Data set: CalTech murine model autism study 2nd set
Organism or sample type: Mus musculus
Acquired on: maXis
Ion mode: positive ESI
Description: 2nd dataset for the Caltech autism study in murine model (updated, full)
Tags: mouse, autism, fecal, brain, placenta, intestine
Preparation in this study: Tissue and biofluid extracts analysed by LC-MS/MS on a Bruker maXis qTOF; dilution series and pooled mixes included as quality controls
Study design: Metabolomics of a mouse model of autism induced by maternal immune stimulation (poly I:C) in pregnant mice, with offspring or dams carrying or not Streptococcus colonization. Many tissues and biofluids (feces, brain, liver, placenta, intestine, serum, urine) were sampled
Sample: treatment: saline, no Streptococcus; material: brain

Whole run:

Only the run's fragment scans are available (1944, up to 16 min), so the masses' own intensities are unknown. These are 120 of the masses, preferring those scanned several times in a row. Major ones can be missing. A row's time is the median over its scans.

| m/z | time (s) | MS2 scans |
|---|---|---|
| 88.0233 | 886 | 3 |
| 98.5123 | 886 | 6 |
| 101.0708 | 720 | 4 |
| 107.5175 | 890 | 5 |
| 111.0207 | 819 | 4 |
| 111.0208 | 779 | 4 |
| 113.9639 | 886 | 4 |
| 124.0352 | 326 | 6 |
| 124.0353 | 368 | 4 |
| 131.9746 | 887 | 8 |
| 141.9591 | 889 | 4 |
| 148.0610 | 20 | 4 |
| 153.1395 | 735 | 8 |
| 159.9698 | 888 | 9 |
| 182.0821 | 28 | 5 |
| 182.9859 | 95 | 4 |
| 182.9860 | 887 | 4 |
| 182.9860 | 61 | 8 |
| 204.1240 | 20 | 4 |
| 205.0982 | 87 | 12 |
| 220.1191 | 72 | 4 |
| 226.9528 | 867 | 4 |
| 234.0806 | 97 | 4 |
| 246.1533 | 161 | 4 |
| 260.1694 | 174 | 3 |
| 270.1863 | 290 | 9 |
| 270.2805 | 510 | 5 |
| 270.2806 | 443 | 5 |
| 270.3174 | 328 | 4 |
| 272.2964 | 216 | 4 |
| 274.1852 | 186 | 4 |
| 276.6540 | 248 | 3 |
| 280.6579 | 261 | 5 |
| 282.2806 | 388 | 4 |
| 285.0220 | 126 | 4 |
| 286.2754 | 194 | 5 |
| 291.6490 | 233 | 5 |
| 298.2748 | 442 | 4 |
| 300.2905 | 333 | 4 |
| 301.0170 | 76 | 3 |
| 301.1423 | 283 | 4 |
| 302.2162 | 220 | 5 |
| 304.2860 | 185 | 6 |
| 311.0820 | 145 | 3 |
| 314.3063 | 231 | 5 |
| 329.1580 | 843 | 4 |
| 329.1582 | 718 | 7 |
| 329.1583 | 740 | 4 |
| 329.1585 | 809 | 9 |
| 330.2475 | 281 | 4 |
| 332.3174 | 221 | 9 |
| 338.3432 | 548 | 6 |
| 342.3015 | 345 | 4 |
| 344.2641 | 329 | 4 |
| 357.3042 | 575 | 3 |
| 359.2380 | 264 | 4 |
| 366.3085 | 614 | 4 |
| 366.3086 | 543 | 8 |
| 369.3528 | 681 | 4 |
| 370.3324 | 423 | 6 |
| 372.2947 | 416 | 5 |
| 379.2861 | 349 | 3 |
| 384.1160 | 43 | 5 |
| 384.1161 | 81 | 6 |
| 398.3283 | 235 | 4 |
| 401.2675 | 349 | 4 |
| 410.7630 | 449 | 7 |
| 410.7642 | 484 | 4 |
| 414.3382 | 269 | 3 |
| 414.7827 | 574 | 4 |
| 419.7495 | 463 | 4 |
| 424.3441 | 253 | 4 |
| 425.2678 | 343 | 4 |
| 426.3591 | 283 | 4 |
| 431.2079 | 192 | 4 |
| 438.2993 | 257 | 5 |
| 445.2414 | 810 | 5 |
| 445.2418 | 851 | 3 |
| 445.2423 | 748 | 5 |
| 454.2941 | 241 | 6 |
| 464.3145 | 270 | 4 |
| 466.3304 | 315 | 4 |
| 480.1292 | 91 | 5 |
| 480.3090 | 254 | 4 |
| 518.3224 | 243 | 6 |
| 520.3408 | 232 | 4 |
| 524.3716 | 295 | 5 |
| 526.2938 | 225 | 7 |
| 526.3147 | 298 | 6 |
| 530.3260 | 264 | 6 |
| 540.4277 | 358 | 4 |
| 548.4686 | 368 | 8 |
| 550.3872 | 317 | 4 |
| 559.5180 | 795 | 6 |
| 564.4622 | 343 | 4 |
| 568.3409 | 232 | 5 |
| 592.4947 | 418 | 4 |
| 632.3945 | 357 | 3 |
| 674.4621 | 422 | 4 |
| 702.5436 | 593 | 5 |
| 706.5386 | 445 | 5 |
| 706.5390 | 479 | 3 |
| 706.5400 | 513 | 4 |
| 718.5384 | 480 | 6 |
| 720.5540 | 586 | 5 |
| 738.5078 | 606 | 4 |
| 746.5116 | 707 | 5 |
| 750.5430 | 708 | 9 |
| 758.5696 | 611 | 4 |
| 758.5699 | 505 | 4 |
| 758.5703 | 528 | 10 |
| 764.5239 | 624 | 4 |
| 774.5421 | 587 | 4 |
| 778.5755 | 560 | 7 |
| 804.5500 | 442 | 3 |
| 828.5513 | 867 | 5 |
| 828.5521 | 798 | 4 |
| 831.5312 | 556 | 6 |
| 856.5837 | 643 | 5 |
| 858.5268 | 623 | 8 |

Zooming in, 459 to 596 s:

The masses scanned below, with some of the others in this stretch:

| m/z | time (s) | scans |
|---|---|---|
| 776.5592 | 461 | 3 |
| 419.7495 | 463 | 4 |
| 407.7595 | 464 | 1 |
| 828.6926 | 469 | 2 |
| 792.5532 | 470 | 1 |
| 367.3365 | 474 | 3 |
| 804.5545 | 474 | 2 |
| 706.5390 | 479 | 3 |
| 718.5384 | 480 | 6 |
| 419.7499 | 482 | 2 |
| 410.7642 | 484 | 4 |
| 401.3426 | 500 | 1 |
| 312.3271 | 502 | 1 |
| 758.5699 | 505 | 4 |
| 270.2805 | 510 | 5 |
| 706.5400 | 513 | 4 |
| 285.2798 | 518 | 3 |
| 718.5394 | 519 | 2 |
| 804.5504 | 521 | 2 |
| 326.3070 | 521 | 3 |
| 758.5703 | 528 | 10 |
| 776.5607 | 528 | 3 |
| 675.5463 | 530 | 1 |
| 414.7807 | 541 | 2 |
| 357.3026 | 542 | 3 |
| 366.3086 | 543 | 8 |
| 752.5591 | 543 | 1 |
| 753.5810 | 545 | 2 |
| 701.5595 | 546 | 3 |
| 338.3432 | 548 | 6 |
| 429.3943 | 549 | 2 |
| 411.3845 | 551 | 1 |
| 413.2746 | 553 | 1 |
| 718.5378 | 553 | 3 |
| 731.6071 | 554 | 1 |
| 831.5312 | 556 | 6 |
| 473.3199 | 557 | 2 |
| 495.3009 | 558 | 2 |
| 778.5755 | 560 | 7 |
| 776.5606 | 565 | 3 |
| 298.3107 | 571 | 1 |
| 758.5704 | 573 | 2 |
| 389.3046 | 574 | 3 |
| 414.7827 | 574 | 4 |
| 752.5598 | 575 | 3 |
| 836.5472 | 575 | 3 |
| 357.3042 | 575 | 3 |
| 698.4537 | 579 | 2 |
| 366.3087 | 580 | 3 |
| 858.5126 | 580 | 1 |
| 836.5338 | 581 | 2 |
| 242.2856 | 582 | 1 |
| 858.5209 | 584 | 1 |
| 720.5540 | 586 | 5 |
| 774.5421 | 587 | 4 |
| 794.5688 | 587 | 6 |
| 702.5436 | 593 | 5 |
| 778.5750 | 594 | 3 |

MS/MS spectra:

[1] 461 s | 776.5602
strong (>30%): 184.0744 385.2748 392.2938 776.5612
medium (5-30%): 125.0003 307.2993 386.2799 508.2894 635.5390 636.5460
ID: Ion formula C45H79NO7P+; adduct and structure open. Class: Glycerophospholipids.
Fragment ions:
  125.0003: C2H6O4P+
  184.0744: C5H15NO4P+
  307.2993: C21H39O+
  385.2748: C25H37O3+
  776.5612: C45H79NO7P+ (precursor)

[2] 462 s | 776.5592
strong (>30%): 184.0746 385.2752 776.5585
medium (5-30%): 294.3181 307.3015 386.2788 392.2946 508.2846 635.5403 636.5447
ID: Ion formula C45H79NO7P+; adduct and structure open.
Fragment ions:
  184.0746: C5H15NO4P+
  307.3015: C21H39O+
  385.2752: C25H37O3+
  508.2846: C27H43NO6P+
  635.5403: C43H71O3+ loss of C2H8NO4P
  776.5585: C45H79NO7P+ (precursor)

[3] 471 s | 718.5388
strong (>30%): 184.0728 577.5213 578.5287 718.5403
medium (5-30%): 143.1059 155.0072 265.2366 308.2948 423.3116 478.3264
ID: Ion formula C39H77NO8P+; adduct and structure open. Class: Glycerophospholipids.
Fragment ions:
  184.0728: C5H15NO4P+
  308.2948: C20H38NO+
  423.3116: C25H43O5+
  577.5213: C37H69O4+ loss of C2H8NO4P
  578.5287: C33H73NO4P+ loss of C6H4O4
  718.5403: C39H77NO8P+ (precursor)

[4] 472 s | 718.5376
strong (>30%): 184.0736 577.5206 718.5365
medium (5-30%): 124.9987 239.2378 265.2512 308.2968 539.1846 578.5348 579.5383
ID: Ion formula C39H77NO8P+; adduct and structure open. Class: Glycerophospholipids.
Fragment ions:
  184.0736: C5H15NO4P+
  239.2378: C16H31O+
  308.2968: C20H38NO+
  577.5206: C37H69O4+ loss of C2H8NO4P
  718.5365: C39H77NO8P+ (precursor)

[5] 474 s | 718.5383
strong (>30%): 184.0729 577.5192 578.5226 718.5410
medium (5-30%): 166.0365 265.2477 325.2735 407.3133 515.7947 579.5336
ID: Ion formula C39H77NO8P+; adduct and structure open. Class: Glycerophospholipids.
Fragment ions:
  184.0729: C5H15NO4P+
  325.2735: C20H37O3+
  577.5192: C37H69O4+ loss of C2H8NO4P
  579.5336: C37H71O4+ loss of C2H6NO4P
  718.5410: C39H77NO8P+ (precursor)

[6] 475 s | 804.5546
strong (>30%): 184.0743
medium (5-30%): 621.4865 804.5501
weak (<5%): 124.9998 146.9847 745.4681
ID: [M+H]+ of PC 38:7, C46H78NO8P.
Fragment ions:
  124.9998: C2H6O4P+
  146.9847: C4H4O4P+
  184.0743: C5H15NO4P+
  804.5501: C46H79NO8P+ (precursor)

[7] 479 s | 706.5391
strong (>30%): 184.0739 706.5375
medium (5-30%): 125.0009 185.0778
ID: Lipid: PC 30:0 (C38H76NO8P, [M+H]+).
Fragment ions:
  125.0009: C2H6O4P+
  184.0739: C5H15NO4P+
  706.5375: C38H77NO8P+ (precursor)

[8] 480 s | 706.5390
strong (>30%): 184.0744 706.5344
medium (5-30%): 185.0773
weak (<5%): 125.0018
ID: Fragments are those of a phosphatidylcholine. Mass fits PC 30:0, C38H76NO8P, as [M+H]+. Sum composition; the individual chains are not resolved.
Fragment ions:
  184.0744: C5H15NO4P+
  706.5344: C38H77NO8P+ (precursor)

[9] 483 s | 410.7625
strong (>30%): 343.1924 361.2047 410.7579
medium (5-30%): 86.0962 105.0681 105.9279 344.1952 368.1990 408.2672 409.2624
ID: Low-mass fragments fit 86.0962 C5H12N+. Commonly read as 86.0962 (leucine or isoleucine immonium), though other structures fit.

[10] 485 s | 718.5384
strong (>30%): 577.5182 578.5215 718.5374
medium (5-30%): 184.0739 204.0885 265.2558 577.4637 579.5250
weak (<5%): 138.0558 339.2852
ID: Ion formula C39H77NO8P+; adduct and structure open. Class: Glycerophospholipids.
Fragment ions:
  138.0558: C7H8NO2+
  184.0739: C5H15NO4P+
  577.5182: C37H69O4+ loss of C2H8NO4P
  718.5374: C39H77NO8P+ (precursor)

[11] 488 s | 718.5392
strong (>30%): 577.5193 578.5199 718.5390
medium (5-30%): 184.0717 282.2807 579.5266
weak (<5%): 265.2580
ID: Ion formula C39H77NO8P+; adduct and structure open.
Fragment ions:
  282.2807: C18H36NO+
  577.5193: C37H69O4+ loss of C2H8NO4P
  718.5390: C39H77NO8P+ (precursor)

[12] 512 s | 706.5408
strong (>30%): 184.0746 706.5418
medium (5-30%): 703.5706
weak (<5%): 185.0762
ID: [M+H]+ of PC 30:0, C38H76NO8P (rule-based lipid annotation).
Fragment ions:
  184.0746: C5H15NO4P+
  706.5418: C38H77NO8P+ (precursor)

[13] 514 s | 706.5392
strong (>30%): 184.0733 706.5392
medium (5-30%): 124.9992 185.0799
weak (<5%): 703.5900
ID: [M+H]+ of PC 30:0, C38H76NO8P (rule-based lipid annotation). Only the total of carbons and double bonds is known.
Fragment ions:
  124.9992: C2H6O4P+
  184.0733: C5H15NO4P+
  706.5392: C38H77NO8P+ (precursor)

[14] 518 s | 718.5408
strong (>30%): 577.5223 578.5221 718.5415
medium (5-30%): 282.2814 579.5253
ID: phosphatidylethanolamine; PE 34:1; C39H76NO8P; [M+H]+.
Fragment ions:
  577.5223: C37H69O4+ loss of C2H8NO4P
  718.5415: C39H77NO8P+ (precursor)

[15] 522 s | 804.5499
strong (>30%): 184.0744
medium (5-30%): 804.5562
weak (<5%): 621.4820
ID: [M+H]+ of PC 38:7, C46H78NO8P.
Fragment ions:
  184.0744: C5H15NO4P+
  804.5562: C46H79NO8P+ (precursor)

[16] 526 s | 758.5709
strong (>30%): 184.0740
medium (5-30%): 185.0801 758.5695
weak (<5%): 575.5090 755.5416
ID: Fragments are those of a phosphatidylcholine. Mass fits PC 34:2, C42H80NO8P, as [M+H]+.
Fragment ions:
  184.0740: C5H15NO4P+
  758.5695: C42H81NO8P+ (precursor)

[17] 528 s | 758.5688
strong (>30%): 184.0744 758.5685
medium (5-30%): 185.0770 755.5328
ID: Lipid: PC 34:2 (C42H80NO8P, [M+H]+).
Fragment ions:
  184.0744: C5H15NO4P+
  758.5685: C42H81NO8P+ (precursor)

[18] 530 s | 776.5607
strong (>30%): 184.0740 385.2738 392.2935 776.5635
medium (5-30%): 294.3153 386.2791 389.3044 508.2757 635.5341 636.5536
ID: Ion formula C45H79NO7P+; adduct and structure open. Class: Glycerophospholipids.
Fragment ions:
  184.0740: C5H15NO4P+
  294.3153: C20H40N+
  389.3044: C25H41O3+
  392.2935: C20H43NO4P+
  776.5635: C45H79NO7P+ (precursor)

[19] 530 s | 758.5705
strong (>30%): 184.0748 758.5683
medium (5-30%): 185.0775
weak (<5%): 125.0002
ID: [M+H]+ of PC 34:2, C42H80NO8P (rule-based lipid annotation). Sum composition; the individual chains are not resolved.
Fragment ions:
  125.0002: C2H6O4P+
  758.5683: C42H81NO8P+ (precursor)

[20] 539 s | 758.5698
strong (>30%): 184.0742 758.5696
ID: Level 3: PC 34:2 | C42H80NO8P | [M+H]+.
Fragment ions:
  184.0742: C5H15NO4P+
  758.5696: C42H81NO8P+ (precursor)

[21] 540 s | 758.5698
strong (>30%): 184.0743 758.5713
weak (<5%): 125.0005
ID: Lipid: PC 34:2 (C42H80NO8P, [M+H]+).
Fragment ions:
  125.0005: C2H6O4P+
  184.0743: C5H15NO4P+
  758.5713: C42H81NO8P+ (precursor)

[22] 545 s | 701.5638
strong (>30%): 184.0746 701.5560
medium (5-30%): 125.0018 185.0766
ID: SM 34:2;O2, C39H77N2O6P, [M+H]+; sphingomyelin by its class-specific fragments.
Fragment ions:
  184.0746: C5H15NO4P+
  701.5560: C39H78N2O6P+ (precursor)

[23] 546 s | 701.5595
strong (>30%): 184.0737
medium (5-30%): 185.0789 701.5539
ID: [M+H]+ of SM 34:2;O2, C39H77N2O6P (rule-based lipid annotation).
Fragment ions:
  184.0737: C5H15NO4P+
  701.5539: C39H78N2O6P+ (precursor)

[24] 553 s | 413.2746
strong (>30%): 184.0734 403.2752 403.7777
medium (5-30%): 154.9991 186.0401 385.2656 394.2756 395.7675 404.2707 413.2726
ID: No annotation.

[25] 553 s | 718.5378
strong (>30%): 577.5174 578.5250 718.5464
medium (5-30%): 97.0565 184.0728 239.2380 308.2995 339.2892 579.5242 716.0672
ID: Ion formula C39H77NO8P+; adduct and structure open. Class: Glycerophospholipids.
Fragment ions:
  184.0728: C5H15NO4P+
  239.2380: C16H31O+
  339.2892: C21H39O3+
  577.5174: C37H69O4+ loss of C2H8NO4P
  718.5464: C39H77NO8P+ (precursor)

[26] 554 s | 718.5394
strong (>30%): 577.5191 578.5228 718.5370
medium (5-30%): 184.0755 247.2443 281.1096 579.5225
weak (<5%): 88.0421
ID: Ion formula C39H77NO8P+; adduct and structure open. Class: Glycerophospholipids.
Fragment ions:
  184.0755: C12H10NO+
  577.5191: C37H69O4+ loss of C2H8NO4P
  718.5370: C39H77NO8P+ (precursor)

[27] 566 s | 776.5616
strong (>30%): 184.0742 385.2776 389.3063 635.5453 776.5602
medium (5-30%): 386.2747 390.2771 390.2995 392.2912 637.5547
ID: Ion formula C45H79NO7P+; adduct and structure open.
Fragment ions:
  184.0742: C5H15NO4P+
  385.2776: C28H35N+•
  389.3063: C25H41O3+
  390.2771: C20H41NO4P+
  390.2995: C24H40NO3+
  392.2912: C24H40O4+•
  637.5547: C43H73O3+ loss of C2H6NO4P
  776.5602: C45H79NO7P+ (precursor)

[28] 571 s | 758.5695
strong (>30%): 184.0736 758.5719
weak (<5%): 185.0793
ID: phosphatidylcholine; PC 34:2; C42H80NO8P; [M+H]+. Sum composition; the individual chains are not resolved.
Fragment ions:
  184.0736: C5H15NO4P+
  758.5719: C42H81NO8P+ (precursor)

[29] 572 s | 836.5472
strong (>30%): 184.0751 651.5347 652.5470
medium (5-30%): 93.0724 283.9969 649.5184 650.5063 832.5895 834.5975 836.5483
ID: [M+H]+ of PS 40:6, C46H78NO10P (rule-based lipid annotation).
Fragment ions:
  283.9969: C10H7NO7P+
  652.5470: C39H75NO4P+ loss of C7H4O6
  836.5483: C46H79NO10P+ (precursor)

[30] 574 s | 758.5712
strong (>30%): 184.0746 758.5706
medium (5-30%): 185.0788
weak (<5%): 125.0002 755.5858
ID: Fragments are those of a phosphatidylcholine. Mass fits PC 34:2, C42H80NO8P, as [M+H]+. Only the total of carbons and double bonds is known.
Fragment ions:
  125.0002: C2H6O4P+
  184.0746: C5H15NO4P+
  758.5706: C42H81NO8P+ (precursor)

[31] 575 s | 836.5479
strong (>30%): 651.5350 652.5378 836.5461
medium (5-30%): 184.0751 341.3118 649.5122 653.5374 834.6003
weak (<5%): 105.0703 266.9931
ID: PS 40:6, C46H78NO10P, [M+H]+; phosphatidylserine by its class-specific fragments.
Fragment ions:
  105.0703: C8H9+
  836.5461: C46H79NO10P+ (precursor)

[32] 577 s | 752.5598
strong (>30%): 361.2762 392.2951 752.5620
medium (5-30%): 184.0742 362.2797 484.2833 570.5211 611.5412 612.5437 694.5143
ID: Ion formula C43H79NO7P+; adduct and structure open. Class: Glycerophospholipids.
Fragment ions:
  184.0742: C5H15NO4P+
  392.2951: C27H38NO+
  484.2833: C25H43NO6P+
  611.5412: C41H71O3+ loss of C2H8NO4P
  752.5620: C43H79NO7P+ (precursor)

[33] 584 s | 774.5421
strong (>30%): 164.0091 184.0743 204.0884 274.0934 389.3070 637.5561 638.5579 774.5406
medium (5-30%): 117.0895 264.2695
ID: Ion formula C43H78NNaO7P+; adduct and structure open. Class: Glycerophospholipids. Another ion of the same compound would help confirm this.
Fragment ions:
  164.0091: C2H8NNaO4P+
  264.2695: C18H34N+
  389.3070: C25H41O3+
  637.5561: C41H74NaO3+ loss of C2H4NO4P
  774.5406: C43H78NNaO7P+ (precursor)

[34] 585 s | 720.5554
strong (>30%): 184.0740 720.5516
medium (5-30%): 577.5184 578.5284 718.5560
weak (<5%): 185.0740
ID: Fragments are those of a phosphatidylcholine. Mass fits PC 31:0, C39H78NO8P, as [M+H]+.
Fragment ions:
  184.0740: C5H15NO4P+
  577.5184: C37H69O4+
  578.5284: C33H73NO4P+ loss of C6H6O4
  720.5516: C39H79NO8P+ (precursor)

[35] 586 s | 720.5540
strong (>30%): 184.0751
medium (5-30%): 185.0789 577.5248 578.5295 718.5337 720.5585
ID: Fragments are those of a phosphatidylcholine. Mass fits PC 31:0, C39H78NO8P, as [M+H]+.
Fragment ions:
  184.0751: C12H10NO+
  578.5295: C33H73NO4P+ loss of C6H6O4
  720.5585: C39H79NO8P+ (precursor)

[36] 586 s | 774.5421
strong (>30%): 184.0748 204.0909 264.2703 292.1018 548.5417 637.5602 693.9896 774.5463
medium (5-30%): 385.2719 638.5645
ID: Level 4: C45H77NO7P+.
Fragment ions:
  264.2703: C18H34N+
  385.2719: C18H42O6P+
  548.5417: C36H70NO2+
  774.5463: C45H77NO7P+ (precursor)

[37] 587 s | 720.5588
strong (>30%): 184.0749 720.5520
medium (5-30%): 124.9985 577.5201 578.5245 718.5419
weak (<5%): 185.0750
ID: phosphatidylcholine; PC 31:0; C39H78NO8P; [M+H]+.
Fragment ions:
  577.5201: C37H69O4+
  720.5520: C39H79NO8P+ (precursor)

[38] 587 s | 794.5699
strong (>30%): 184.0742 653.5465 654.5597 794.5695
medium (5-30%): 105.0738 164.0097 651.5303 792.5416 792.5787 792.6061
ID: Ion formula C45H81NO8P+; adduct and structure open. Class: Glycerophospholipids.
Fragment ions:
  184.0742: C5H15NO4P+
  654.5597: C39H77NO4P+ loss of C6H4O4
  794.5695: C45H81NO8P+ (precursor)

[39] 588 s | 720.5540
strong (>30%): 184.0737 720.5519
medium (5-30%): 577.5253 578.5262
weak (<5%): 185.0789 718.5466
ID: PC 31:0, C39H78NO8P, [M+H]+; phosphatidylcholine by its class-specific fragments. Only the total of carbons and double bonds is known.
Fragment ions:
  184.0737: C5H15NO4P+
  720.5519: C39H79NO8P+ (precursor)

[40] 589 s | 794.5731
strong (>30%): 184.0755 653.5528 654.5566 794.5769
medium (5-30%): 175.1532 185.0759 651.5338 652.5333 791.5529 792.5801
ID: Level 4: C45H81NO8P+.
Fragment ions:
  184.0755: C12H10NO+
  652.5333: C42H70NO4+
  653.5528: C43H73O4+ loss of C2H8NO4P
  794.5769: C45H81NO8P+ (precursor)

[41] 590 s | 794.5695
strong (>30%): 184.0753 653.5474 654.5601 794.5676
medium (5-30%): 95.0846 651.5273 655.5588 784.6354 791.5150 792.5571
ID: Ion formula C45H81NO8P+; adduct and structure open. Class: Glycerophospholipids.
Fragment ions:
  184.0753: C12H10NO+
  654.5601: C39H77NO4P+ loss of C6H4O4
  794.5676: C45H81NO8P+ (precursor)

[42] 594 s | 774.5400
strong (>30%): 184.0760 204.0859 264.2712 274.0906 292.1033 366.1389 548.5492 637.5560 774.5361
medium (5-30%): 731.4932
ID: Unknown.

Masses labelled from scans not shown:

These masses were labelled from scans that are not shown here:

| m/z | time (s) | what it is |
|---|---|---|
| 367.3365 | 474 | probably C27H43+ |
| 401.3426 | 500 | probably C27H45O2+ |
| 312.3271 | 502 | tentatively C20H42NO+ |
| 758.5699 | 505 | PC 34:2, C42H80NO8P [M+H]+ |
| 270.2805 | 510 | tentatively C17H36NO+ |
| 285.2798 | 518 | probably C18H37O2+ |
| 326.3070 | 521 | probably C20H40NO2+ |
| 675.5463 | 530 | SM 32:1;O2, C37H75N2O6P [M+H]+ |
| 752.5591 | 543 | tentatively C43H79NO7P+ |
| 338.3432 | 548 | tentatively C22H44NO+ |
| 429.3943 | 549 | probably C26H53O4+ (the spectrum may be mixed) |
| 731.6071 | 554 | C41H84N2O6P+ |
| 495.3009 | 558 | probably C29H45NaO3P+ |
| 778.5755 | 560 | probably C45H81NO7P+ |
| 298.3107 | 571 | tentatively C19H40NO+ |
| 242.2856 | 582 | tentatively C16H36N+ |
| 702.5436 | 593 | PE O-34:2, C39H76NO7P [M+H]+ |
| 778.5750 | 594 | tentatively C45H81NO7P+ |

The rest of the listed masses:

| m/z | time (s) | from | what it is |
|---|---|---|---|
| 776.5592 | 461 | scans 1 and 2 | C45H79NO7P+ |
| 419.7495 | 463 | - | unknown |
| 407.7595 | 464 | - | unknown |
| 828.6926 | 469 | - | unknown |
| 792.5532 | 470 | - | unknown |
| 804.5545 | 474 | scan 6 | PC 38:7, C46H78NO8P [M+H]+ |
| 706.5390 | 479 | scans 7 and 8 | PC 30:0, C38H76NO8P [M+H]+ |
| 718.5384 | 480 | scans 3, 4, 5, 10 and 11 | C39H77NO8P+ |
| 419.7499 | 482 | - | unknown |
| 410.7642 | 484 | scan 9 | unknown |
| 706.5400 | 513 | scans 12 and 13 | PC 30:0, C38H76NO8P [M+H]+ |
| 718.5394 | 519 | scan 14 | PE 34:1, C39H76NO8P [M+H]+ |
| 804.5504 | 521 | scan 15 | PC 38:7, C46H78NO8P [M+H]+ |
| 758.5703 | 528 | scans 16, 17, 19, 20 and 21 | PC 34:2, C42H80NO8P [M+H]+ |
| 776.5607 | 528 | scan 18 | C45H79NO7P+ |
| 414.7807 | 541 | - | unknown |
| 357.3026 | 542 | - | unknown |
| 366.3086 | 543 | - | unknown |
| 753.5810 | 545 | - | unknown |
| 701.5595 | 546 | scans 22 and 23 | SM 34:2;O2, C39H77N2O6P [M+H]+ |
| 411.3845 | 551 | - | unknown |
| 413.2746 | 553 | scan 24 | unknown |
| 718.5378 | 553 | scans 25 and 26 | C39H77NO8P+ |
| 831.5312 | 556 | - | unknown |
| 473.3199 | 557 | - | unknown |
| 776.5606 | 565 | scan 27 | C45H79NO7P+ |
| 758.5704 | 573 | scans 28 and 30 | PC 34:2, C42H80NO8P [M+H]+ |
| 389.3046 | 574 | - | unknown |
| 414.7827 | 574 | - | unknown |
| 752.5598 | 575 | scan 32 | C43H79NO7P+ |
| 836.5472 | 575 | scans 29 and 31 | PS 40:6, C46H78NO10P [M+H]+ |
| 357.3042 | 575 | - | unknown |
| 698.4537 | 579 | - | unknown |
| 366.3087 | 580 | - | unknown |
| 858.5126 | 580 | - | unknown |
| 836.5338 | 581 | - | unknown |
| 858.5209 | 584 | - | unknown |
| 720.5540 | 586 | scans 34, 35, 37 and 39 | PC 31:0, C39H78NO8P [M+H]+ |
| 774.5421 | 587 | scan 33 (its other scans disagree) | probably C43H78NNaO7P+ |
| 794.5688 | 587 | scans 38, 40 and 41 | C45H81NO8P+ |